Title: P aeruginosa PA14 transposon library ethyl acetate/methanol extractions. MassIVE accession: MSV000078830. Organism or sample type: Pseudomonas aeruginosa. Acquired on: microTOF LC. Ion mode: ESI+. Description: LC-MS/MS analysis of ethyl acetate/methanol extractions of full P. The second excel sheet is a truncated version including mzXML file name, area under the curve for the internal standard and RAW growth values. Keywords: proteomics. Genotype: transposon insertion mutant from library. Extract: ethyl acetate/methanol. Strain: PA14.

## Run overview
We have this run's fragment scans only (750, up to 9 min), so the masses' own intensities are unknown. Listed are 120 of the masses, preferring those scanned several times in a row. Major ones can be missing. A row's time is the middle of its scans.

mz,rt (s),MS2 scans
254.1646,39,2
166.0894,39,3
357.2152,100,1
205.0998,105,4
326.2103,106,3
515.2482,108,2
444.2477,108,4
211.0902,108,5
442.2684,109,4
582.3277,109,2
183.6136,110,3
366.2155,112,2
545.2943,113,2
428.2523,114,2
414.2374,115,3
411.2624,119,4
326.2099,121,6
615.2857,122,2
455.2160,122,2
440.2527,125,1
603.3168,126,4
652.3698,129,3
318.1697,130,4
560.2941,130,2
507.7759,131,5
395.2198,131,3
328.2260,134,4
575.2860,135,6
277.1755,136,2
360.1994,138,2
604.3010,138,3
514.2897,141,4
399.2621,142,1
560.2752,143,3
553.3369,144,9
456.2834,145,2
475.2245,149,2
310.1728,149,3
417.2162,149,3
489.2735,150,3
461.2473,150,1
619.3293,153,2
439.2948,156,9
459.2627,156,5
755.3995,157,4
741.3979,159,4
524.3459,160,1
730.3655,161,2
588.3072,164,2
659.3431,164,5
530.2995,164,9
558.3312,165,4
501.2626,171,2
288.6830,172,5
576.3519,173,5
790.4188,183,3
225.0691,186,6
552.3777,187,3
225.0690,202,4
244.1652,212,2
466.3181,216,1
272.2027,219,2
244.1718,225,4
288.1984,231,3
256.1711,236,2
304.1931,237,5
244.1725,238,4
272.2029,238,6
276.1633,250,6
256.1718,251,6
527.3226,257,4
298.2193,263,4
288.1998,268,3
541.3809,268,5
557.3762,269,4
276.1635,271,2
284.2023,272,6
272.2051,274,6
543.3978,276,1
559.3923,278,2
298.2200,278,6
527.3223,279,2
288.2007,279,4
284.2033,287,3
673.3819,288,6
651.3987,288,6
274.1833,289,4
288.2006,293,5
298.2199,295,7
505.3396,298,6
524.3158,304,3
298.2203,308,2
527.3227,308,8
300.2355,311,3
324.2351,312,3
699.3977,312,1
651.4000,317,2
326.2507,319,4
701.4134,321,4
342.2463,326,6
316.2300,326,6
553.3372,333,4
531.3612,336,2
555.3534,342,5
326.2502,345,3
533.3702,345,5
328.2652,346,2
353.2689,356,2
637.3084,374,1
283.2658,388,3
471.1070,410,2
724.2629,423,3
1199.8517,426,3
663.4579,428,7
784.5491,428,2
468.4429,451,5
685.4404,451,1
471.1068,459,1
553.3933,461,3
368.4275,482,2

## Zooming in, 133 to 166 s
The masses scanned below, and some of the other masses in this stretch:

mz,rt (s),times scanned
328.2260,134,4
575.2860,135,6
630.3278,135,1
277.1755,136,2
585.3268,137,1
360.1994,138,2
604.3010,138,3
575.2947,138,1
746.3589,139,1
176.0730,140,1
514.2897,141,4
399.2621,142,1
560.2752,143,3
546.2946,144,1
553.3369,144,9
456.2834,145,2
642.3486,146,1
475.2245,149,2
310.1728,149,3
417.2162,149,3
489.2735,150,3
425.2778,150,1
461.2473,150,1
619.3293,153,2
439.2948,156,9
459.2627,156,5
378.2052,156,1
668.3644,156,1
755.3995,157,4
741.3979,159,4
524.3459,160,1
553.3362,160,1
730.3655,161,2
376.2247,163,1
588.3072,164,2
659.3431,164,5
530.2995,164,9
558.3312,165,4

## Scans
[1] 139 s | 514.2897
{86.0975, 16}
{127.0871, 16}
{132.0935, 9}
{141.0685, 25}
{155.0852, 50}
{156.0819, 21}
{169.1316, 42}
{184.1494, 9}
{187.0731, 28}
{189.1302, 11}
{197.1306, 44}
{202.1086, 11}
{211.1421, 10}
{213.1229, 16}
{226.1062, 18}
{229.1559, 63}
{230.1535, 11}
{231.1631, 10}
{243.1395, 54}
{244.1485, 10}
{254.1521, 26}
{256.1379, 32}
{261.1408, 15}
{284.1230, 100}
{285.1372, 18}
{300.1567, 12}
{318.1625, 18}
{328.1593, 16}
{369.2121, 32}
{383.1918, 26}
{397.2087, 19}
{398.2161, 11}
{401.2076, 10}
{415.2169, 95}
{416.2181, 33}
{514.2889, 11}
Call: Likely formula C23H39N5O8 ([M+H]+, ion C23H40N5O8+). This scan alone may not settle the call.
Peak formulas, by exact mass: 86.0975 C5H12N+; 127.0871 C6H11N2O+; 141.0685 C11H9+; 155.0852 C12H11+; 156.0819 C11H10N+; 213.1229 C10H17N2O3+; 230.1535 C15H20NO+; 243.1395 C16H19O2+; 261.1408 C18H17N2+; 285.1372 C8H21N4O7+; 300.1567 C13H22N3O5+; 328.1593 C13H22N5O5+; 369.2121 C17H29N4O5+; 383.1918 C17H27N4O6+; 397.2087 C18H29N4O6+; 415.2169 C18H31N4O7+ (loss of C5H9NO); 514.2889 precursor

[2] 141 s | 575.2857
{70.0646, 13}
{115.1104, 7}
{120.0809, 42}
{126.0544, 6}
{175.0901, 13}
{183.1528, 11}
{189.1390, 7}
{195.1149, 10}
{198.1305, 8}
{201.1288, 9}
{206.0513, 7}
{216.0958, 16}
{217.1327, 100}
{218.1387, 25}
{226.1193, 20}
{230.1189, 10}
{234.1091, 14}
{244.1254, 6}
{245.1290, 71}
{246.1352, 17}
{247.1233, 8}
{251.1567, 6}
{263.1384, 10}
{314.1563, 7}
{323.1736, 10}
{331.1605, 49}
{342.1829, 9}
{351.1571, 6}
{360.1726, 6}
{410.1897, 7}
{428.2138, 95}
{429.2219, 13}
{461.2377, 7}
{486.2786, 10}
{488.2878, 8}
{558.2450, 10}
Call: [M+H]+ of C27H38N6O8; a weak lead is NC(=O)CCC(NC(=O)C1CCCN1C(=O)C1CCCN1C(=O)C(N)Cc1ccccc1)C(=O)NC(CO)C(=O)O or something close to it. This scan alone may not settle the call.
Peak formulas, by exact mass: 70.0646 C4H8N+; 120.0809 C8H10N+; 126.0544 C6H8NO2+; 189.1390 C12H17N2+; 201.1288 C14H17O+; 217.1327 C13H17N2O+; 226.1193 C10H16N3O3+; 230.1189 C14H16NO2+; 234.1091 C8H16N3O5+; 244.1254 C5H18N5O6+; 245.1290 C14H17N2O2+; 247.1233 C17H15N2+; 251.1567 C17H19N2+; 263.1384 C14H19N2O3+; 488.2878 C25H38N5O5+ (loss of C2HNO3)

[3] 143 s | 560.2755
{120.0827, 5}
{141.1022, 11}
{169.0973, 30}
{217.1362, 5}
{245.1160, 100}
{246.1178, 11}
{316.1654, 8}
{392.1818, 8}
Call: Likely CC(N)C(=O)N1CCCC1C(=O)NC(Cc1ccccc1)C(=O)N1CCCC1C(=O)NC(CCC(=O)O)C(=O)O or a close isomer (C27H37N5O8, [M+H]+).
Peak formulas, by exact mass: 141.1022 C7H13N2O+; 169.0973 C8H13N2O2+; 316.1654 C17H22N3O3+

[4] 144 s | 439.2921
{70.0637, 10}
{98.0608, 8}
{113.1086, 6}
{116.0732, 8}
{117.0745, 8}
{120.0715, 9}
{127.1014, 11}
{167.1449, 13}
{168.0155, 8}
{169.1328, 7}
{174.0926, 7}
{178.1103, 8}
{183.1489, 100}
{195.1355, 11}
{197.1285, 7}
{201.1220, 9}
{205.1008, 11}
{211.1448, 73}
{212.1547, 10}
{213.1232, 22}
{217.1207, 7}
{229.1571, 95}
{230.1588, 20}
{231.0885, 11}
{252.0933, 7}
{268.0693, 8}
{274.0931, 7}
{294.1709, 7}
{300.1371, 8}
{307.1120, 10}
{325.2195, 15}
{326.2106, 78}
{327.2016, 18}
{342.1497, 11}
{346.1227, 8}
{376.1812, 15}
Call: Tentative composition C22H39N4O5+.
Peak formulas, by exact mass: 70.0637 C4H8N+; 98.0608 C5H8NO+; 113.1086 C6H13N2+; 167.1449 C11H19O+; 169.1328 C9H17N2O+; 174.0926 C11H12NO+; 183.1489 C10H19N2O+; 195.1355 C7H19N2O4+; 197.1285 C10H17N2O2+; 201.1220 C9H17N2O3+; 205.1008 C16H13+; 211.1448 C11H19N2O2+; 213.1232 C10H17N2O3+; 231.0885 C11H11N4O2+; 294.1709 C16H24NO4+; 325.2195 C16H29N4O3+; 327.2016 C15H27N4O4+

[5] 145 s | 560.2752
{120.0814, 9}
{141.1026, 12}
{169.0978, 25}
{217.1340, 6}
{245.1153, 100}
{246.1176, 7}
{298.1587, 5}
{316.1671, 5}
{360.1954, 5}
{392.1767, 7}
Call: Likely CC(N)C(=O)N1CCCC1C(=O)NC(Cc1ccccc1)C(=O)N1CCCC1C(=O)NC(CCC(=O)O)C(=O)O or a close isomer (C27H37N5O8, [M+H]+). Likely class: Polypeptides.
Peak formulas, by exact mass: 120.0814 C8H10N+; 141.1026 C7H13N2O+; 169.0978 C8H13N2O2+; 217.1340 C13H17N2O+; 392.1767 C14H26N5O8+

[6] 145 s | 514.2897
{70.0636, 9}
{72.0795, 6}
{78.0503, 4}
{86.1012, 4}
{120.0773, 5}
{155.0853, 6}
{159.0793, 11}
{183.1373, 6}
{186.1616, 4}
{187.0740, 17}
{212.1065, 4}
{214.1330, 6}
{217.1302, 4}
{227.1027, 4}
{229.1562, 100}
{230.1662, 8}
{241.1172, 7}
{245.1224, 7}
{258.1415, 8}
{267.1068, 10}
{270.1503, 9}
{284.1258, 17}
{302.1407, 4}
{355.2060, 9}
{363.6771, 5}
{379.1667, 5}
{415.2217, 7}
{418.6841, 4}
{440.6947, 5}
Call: Likely formula C23H39N5O8 ([M+H]+, ion C23H40N5O8+). This scan alone may not settle the call.
Peak formulas, by exact mass: 70.0636 C4H8N+; 72.0795 C4H10N+; 120.0773 C3H10N3O2+; 155.0853 C12H11+; 159.0793 C11H11O+; 183.1373 C11H19O2+; 212.1065 C14H14NO+; 214.1330 C13H16N3+; 217.1302 C8H17N4O3+; 227.1027 C10H15N2O4+; 230.1662 C14H20N3+; 241.1172 C11H17N2O4+; 245.1224 C9H17N4O4+; 258.1415 C6H20N5O6+; 270.1503 C17H20NO2+; 284.1258 C12H18N3O5+; 355.2060 C14H31N2O8+

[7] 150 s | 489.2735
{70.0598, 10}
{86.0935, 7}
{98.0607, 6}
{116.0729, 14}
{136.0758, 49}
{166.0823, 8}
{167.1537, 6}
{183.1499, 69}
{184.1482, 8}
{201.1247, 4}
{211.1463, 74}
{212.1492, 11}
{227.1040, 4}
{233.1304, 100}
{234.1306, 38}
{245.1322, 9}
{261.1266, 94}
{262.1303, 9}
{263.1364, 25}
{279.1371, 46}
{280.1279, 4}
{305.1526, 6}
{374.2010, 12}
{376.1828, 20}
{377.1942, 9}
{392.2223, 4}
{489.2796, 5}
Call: [M+H]+ of C25H36N4O6; a weak lead is CC(C)CC(N)C(=O)N1CCCC1C(=O)NC(Cc1ccc(O)cc1)C(=O)N1CCCC1C(=O)O or something close to it. Likely class: Polypeptides. This scan alone may not settle the call.
Peak formulas, by exact mass: 98.0607 C5H8NO+; 136.0758 C8H10NO+; 166.0823 C4H12N3O4+; 167.1537 C10H19N2+; 183.1499 C10H19N2O+; 201.1247 C9H17N2O3+; 245.1322 C19H17+; 261.1266 C19H17O+; 280.1279 C13H18N3O4+; 305.1526 C16H21N2O4+; 376.1828 C19H26N3O5+
Ranked candidates for C25H36N4O6 [M+H]+: 0.30 CC(C)CC(N)C(=O)N1CCCC1C(=O)NC(Cc1ccc(O)cc1)C(=O)N1CCCC1C(=O)O; 0.05 CCC(C)C(N)C(=O)N1CCCC1C(=O)NC(Cc1ccc(O)cc1)C(=O)N1CCCC1C(=O)O (in silico); 0.65 not listed

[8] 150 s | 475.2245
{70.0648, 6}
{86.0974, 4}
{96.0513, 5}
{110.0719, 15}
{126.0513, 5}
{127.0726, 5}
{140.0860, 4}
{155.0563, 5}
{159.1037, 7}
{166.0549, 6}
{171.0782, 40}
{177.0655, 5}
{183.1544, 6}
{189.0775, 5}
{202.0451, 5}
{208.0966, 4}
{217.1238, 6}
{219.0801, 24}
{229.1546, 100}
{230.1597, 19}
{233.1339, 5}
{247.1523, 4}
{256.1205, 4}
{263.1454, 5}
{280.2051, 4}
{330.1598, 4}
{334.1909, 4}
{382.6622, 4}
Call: Likely formula C20H34N4O7S ([M+H]+, ion C20H35N4O7S+). This scan alone may not settle the call.
Peak formulas, by exact mass: 70.0648 C4H8N+; 86.0974 C5H12N+; 110.0719 C5H8N3+; 166.0549 C5H12NO3S+; 171.0782 C7H11N2O3+; 177.0655 C9H9N2O2+; 208.0966 C11H14NO3+; 229.1546 C11H21N2O3+
Ranked candidates for C20H34N4O7S [M+H]+: 0.08 CCC(C)C(NC(=O)C1CCCN1C(=O)C(CCSC)NC(=O)C(N)CC(=O)O)C(=O)O (in silico); 0.03 CSCCC(NC(=O)C(N)CC(=O)O)C(=O)N1CCCC1C(=O)NC(CC(C)C)C(=O)O (in silico); 0.89 not listed

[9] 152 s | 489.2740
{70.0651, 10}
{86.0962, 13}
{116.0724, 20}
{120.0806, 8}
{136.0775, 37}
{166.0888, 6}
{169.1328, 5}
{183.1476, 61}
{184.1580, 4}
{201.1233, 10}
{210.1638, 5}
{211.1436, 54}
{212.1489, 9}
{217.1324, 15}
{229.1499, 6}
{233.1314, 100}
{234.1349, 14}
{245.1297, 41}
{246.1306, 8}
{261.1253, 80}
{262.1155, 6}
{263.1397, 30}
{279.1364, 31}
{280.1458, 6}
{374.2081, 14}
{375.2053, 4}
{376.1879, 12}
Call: [M+H]+ of C25H36N4O6; a weak lead is CC(C)CC(N)C(=O)N1CCCC1C(=O)NC(Cc1ccc(O)cc1)C(=O)N1CCCC1C(=O)O or something close to it.
Peak formulas, by exact mass: 70.0651 C4H8N+; 86.0962 C5H12N+; 116.0724 C5H10NO2+; 120.0806 C8H10N+; 136.0775 C8H10NO+; 169.1328 C9H17N2O+; 183.1476 C10H19N2O+; 201.1233 C9H17N2O3+; 211.1436 C11H19N2O2+; 217.1324 C13H17N2O+; 233.1314 C18H17+; 263.1397 C14H19N2O3+; 280.1458 C17H18N3O+; 374.2081 C20H28N3O4+
Ranked candidates for C25H36N4O6 [M+H]+: 0.34 CC(C)CC(N)C(=O)N1CCCC1C(=O)NC(Cc1ccc(O)cc1)C(=O)N1CCCC1C(=O)O; 0.06 CCC(C)C(N)C(=O)N1CCCC1C(=O)NC(Cc1ccc(O)cc1)C(=O)N1CCCC1C(=O)O (in silico); 0.60 not listed

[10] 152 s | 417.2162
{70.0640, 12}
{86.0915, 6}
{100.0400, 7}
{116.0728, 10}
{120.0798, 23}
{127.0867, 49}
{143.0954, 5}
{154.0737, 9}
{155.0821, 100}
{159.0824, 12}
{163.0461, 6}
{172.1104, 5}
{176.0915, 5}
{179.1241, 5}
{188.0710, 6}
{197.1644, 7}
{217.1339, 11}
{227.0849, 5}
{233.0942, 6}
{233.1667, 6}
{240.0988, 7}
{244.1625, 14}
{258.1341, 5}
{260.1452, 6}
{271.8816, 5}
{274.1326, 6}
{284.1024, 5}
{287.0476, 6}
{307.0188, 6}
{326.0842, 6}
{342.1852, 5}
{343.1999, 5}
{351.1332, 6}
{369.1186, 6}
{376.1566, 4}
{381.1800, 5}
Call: Tentative composition C21H29N4O5+. This scan alone may not settle the call.
Peak formulas, by exact mass: 70.0640 C4H8N+; 100.0400 C4H6NO2+; 120.0798 C8H10N+; 127.0867 C6H11N2O+; 155.0821 C7H11N2O2+; 172.1104 C12H14N+; 176.0915 C7H14NO4+; 188.0710 C11H10NO2+; 197.1644 C11H21N2O+; 217.1339 C13H17N2O+; 227.0849 C18H11+; 233.0942 C12H13N2O3+; 233.1667 C14H21N2O+; 240.0988 C10H14N3O4+; 258.1341 C12H20NO5+; 260.1452 C19H18N+; 274.1326 C18H16N3+; 284.1024 C15H14N3O3+; 342.1852 C19H24N3O3+ (loss of C2H5NO2)
Ranked candidates for C21H28N4O5 [M+H]+: 0.23 NC(Cc1ccccc1)C(=O)N1CCCC1C(=O)NCC(=O)N1CCCC1C(=O)O; 0.05 NCC(=O)N1CCCC1C(=O)NC(Cc1ccccc1)C(=O)N1CCCC1C(=O)O (in silico); 0.72 not listed

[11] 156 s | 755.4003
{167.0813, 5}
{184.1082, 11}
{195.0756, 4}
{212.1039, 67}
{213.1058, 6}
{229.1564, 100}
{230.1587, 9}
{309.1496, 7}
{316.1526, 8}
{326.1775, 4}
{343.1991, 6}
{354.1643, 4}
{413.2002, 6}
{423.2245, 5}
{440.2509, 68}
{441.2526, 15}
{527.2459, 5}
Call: Likely formula C33H54N8O12 ([M+H]+, ion C33H55N8O12+).
Peak formulas, by exact mass: 167.0813 C8H11N2O2+; 184.1082 C8H14N3O2+; 212.1039 C9H14N3O3+

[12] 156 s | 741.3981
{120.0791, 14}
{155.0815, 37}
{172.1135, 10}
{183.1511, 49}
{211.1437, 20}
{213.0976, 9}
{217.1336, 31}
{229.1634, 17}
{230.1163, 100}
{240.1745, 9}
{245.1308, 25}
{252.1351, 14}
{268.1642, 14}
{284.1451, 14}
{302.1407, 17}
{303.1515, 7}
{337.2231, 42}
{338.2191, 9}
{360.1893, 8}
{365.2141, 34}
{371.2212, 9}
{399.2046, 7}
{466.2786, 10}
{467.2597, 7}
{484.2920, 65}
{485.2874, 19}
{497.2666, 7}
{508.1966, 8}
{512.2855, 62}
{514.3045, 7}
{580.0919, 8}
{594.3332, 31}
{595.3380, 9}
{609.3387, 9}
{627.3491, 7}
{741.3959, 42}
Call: [M+H]+ of C36H52N8O9; a weak lead is CCC(C)C(NC(=O)C1CCCN1C(=O)CNC(=O)C1CCCN1C(=O)C(N)Cc1ccccc1)C(=O)N1CCCC1C(=O)NC(CC(N)=O)C(=O)O or something close to it. This scan alone may not settle the call.
Peak formulas, by exact mass: 120.0791 C8H10N+; 155.0815 C7H11N2O2+; 172.1135 C12H14N+; 183.1511 C10H19N2O+; 217.1336 C13H17N2O+; 229.1634 C10H21N4O2+; 240.1745 C17H22N+; 252.1351 C12H18N3O3+; 741.3959 precursor

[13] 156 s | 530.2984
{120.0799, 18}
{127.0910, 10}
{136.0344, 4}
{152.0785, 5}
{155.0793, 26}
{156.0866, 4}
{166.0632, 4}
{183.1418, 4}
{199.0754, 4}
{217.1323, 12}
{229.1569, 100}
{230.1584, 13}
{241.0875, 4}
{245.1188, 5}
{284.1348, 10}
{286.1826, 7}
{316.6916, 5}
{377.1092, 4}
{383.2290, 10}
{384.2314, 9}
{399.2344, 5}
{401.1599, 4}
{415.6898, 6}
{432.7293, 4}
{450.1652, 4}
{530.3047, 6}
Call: Tentative composition C27H40N5O6+. This scan alone may not settle the call.
Peak formulas, by exact mass: 120.0799 C8H10N+; 156.0866 C5H10N5O+; 199.0754 C13H11O2+; 217.1323 C13H17N2O+; 241.0875 C15H13O3+; 245.1188 C15H17O3+; 284.1348 C11H18N5O4+; 286.1826 C18H24NO2+
Ranked candidates for C27H39N5O6 [M+H]+: 0.23 CCC(C)C(NC(=O)C1CCCN1C(=O)CNC(=O)C1CCCN1C(=O)C(N)Cc1ccccc1)C(=O)O; 0.05 CC(C)CC(NC(=O)C1CCCN1C(=O)CNC(=O)C1CCCN1C(=O)C(N)Cc1ccccc1)C(=O)O (in silico); 0.72 not listed

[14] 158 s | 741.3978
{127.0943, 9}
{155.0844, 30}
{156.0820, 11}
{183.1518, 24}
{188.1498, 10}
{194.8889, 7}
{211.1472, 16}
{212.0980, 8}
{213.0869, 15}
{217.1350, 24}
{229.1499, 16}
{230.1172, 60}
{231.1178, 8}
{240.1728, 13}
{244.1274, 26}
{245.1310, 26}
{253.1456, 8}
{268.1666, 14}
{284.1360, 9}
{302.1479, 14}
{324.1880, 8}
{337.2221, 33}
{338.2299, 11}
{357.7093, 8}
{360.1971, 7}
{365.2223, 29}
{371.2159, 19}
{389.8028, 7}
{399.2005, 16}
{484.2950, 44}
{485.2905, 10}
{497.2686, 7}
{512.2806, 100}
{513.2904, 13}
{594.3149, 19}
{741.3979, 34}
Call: [M+H]+ of C36H52N8O9; a weak lead is CCC(C)C(NC(=O)C1CCCN1C(=O)CNC(=O)C1CCCN1C(=O)C(N)Cc1ccccc1)C(=O)N1CCCC1C(=O)NC(CC(N)=O)C(=O)O or something close to it.
Peak formulas, by exact mass: 155.0844 C12H11+; 156.0820 C11H10N+; 188.1498 C7H18N5O+; 211.1472 C16H19+; 217.1350 C13H17N2O+; 741.3979 precursor

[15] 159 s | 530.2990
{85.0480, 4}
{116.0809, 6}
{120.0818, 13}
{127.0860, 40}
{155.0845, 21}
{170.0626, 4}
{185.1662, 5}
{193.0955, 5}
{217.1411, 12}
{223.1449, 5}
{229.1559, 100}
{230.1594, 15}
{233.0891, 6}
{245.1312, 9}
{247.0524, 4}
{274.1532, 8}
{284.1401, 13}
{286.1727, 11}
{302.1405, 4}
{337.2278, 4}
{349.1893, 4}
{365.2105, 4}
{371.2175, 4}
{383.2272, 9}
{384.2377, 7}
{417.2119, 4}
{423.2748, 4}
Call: [M+H]+ of C27H39N5O6; a weak lead is CCC(C)C(NC(=O)C1CCCN1C(=O)CNC(=O)C1CCCN1C(=O)C(N)Cc1ccccc1)C(=O)O or something close to it. This scan alone may not settle the call.
Peak formulas, by exact mass: 116.0809 C4H10N3O+; 120.0818 C8H10N+; 127.0860 C6H11N2O+; 155.0845 C12H11+; 185.1662 C10H21N2O+; 223.1449 C12H19N2O2+; 233.0891 C7H13N4O5+; 302.1405 C17H20NO4+; 337.2278 C22H29N2O+; 417.2119 C21H29N4O5+
Ranked candidates for C27H39N5O6 [M+H]+: 0.29 CCC(C)C(NC(=O)C1CCCN1C(=O)CNC(=O)C1CCCN1C(=O)C(N)Cc1ccccc1)C(=O)O; 0.07 CC(C)CC(NC(=O)C1CCCN1C(=O)CNC(=O)C1CCCN1C(=O)C(N)Cc1ccccc1)C(=O)O (in silico); 0.03 CCC(C)C(NC(=O)C1CCCN1C(=O)C(Cc1ccccc1)NC(=O)C1CCCN1C(=O)CN)C(=O)O; 0.61 not listed

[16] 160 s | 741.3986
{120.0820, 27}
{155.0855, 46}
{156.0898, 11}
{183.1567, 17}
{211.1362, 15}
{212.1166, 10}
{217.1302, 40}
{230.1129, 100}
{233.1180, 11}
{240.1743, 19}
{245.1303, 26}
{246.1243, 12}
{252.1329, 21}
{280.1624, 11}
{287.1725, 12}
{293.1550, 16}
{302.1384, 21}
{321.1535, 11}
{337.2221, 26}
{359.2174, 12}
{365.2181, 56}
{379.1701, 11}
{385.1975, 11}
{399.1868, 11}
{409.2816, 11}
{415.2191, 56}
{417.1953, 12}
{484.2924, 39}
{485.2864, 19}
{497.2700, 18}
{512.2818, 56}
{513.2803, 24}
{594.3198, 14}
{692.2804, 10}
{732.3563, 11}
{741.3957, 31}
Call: Tentative composition C36H53N8O9+.
Peak formulas, by exact mass: 120.0820 C8H10N+; 155.0855 C12H11+; 217.1302 C8H17N4O3+; 233.1180 C14H17O3+; 240.1743 C17H22N+; 246.1243 C13H16N3O2+; 741.3957 precursor
Ranked candidates for C36H52N8O9 [M+H]+: 0.21 CCC(C)C(NC(=O)C1CCCN1C(=O)CNC(=O)C1CCCN1C(=O)C(N)Cc1ccccc1)C(=O)N1CCCC1C(=O)NC(CC(N)=O)C(=O)O; 0.79 not listed

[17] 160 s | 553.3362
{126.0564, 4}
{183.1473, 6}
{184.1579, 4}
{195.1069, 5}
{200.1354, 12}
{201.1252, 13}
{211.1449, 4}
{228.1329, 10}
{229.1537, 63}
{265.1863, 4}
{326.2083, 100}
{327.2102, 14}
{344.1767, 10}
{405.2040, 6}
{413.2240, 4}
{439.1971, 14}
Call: [M+H]+ of C26H44N6O7; a weak lead is CCC(C)C(NC(=O)C(N)CC(N)=O)C(=O)N1CCCC1C(=O)N1CCCC1C(=O)NC(CC(C)C)C(=O)O or something close to it. Likely class: Polypeptides. This scan alone may not settle the call.
Peak formulas, by exact mass: 126.0564 C6H8NO2+; 195.1069 C5H15N4O4+; 211.1449 C11H19N2O2+; 228.1329 C10H18N3O3+; 229.1537 C11H21N2O3+; 265.1863 C10H25N4O4+; 405.2040 C21H29N2O6+; 413.2240 C20H33N2O7+; 439.1971 C18H27N6O7+

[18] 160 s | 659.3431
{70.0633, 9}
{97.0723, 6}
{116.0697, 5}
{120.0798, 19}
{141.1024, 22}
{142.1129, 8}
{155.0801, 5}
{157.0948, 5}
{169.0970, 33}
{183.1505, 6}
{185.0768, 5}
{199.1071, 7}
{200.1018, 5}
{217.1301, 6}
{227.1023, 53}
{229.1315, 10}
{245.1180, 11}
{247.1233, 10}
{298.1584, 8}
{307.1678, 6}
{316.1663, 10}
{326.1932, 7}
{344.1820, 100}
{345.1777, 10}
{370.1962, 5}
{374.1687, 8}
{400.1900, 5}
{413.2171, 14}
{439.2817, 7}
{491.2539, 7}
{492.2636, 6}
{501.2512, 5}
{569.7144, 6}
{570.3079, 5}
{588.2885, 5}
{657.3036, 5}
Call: Likely formula C32H46N6O9 ([M+H]+, ion C32H47N6O9+). Likely class: Carboxylic acids and derivatives.
Peak formulas, by exact mass: 70.0633 C4H8N+; 116.0697 C5H10NO2+; 120.0798 C8H10N+; 141.1024 C7H13N2O+; 169.0970 C8H13N2O2+; 183.1505 C10H19N2O+; 199.1071 C9H15N2O3+; 200.1018 C8H14N3O3+; 217.1301 C8H17N4O3+; 247.1233 C17H15N2+; 400.1900 C21H26N3O5+; 570.3079 C26H44N5O9+ (loss of C6H3N)
Ranked candidates for C32H46N6O9 [M+H]+: 0.22 CC(N)C(=O)N1CCCC1C(=O)NC(Cc1ccccc1)C(=O)N1CCCC1C(=O)NC(CCC(=O)O)C(=O)NC(C(=O)O)C(C)C (in silico); 0.78 not listed

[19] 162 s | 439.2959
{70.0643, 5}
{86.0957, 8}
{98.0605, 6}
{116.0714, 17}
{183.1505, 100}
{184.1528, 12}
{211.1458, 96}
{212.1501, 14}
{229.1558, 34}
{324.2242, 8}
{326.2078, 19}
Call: Likely formula C22H38N4O5 ([M+H]+, ion C22H39N4O5+). This scan alone may not settle the call.
Peak formulas, by exact mass: 70.0643 C4H8N+; 86.0957 C5H12N+; 98.0605 C5H8NO+; 116.0714 C5H10NO2+; 183.1505 C10H19N2O+; 229.1558 C11H21N2O3+
Ranked candidates for C22H38N4O5 [M+H]+: 0.06 CCC(C)C(N)C(=O)N1CCCC1C(=O)NC(CC(C)C)C(=O)N1CCCC1C(=O)O (in silico); 0.05 CC(C)CC(N)C(=O)N1CCCC1C(=O)NC(CC(C)C)C(=O)N1CCCC1C(=O)O (in silico); 0.03 CCC(C)C(NC(=O)C1CCCN1C(=O)C(N)CC(C)C)C(=O)N1CCCC1C(=O)O (in silico); 0.86 not listed

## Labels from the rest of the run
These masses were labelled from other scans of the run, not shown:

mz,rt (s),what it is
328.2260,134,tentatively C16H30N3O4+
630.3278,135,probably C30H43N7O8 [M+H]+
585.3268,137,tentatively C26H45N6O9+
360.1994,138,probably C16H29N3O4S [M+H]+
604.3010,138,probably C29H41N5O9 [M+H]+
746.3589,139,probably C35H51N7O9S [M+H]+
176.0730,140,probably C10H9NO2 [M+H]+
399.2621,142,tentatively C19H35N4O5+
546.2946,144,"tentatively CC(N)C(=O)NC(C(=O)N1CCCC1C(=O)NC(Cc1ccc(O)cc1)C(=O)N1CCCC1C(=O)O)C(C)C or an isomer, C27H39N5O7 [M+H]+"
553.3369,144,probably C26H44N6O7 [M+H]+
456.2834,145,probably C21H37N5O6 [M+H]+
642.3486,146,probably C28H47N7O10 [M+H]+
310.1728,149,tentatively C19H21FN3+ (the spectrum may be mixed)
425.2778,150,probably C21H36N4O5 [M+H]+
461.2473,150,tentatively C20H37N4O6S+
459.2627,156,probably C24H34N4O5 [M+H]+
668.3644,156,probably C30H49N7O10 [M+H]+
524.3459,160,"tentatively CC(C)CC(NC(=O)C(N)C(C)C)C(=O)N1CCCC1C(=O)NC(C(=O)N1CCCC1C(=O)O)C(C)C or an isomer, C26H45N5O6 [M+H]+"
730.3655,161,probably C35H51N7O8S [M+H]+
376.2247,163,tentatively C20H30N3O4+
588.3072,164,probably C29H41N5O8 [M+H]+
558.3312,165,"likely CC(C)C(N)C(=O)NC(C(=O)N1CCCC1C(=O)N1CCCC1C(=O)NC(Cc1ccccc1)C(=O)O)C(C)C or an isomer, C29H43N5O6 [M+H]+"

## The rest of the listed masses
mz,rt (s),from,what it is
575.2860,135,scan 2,"tentatively NC(=O)CCC(NC(=O)C1CCCN1C(=O)C1CCCN1C(=O)C(N)Cc1ccccc1)C(=O)NC(CO)C(=O)O or an isomer, C27H38N6O8 [M+H]+"
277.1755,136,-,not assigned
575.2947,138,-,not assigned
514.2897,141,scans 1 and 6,probably C23H39N5O8 [M+H]+
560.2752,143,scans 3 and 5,"likely CC(N)C(=O)N1CCCC1C(=O)NC(Cc1ccccc1)C(=O)N1CCCC1C(=O)NC(CCC(=O)O)C(=O)O or an isomer, C27H37N5O8 [M+H]+"
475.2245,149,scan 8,probably C20H34N4O7S [M+H]+
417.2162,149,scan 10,tentatively C21H29N4O5+
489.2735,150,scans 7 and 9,"tentatively CC(C)CC(N)C(=O)N1CCCC1C(=O)NC(Cc1ccc(O)cc1)C(=O)N1CCCC1C(=O)O or an isomer, C25H36N4O6 [M+H]+"
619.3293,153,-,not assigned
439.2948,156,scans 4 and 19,probably C22H38N4O5 [M+H]+
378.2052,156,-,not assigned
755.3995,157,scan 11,probably C33H54N8O12 [M+H]+
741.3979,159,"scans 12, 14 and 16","tentatively CCC(C)C(NC(=O)C1CCCN1C(=O)CNC(=O)C1CCCN1C(=O)C(N)Cc1ccccc1)C(=O)N1CCCC1C(=O)NC(CC(N)=O)C(=O)O or an isomer, C36H52N8O9 [M+H]+"
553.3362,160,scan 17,"tentatively CCC(C)C(NC(=O)C(N)CC(N)=O)C(=O)N1CCCC1C(=O)N1CCCC1C(=O)NC(CC(C)C)C(=O)O or an isomer, C26H44N6O7 [M+H]+"
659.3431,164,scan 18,probably C32H46N6O9 [M+H]+
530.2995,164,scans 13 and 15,"tentatively CCC(C)C(NC(=O)C1CCCN1C(=O)CNC(=O)C1CCCN1C(=O)C(N)Cc1ccccc1)C(=O)O or an isomer, C27H39N5O6 [M+H]+"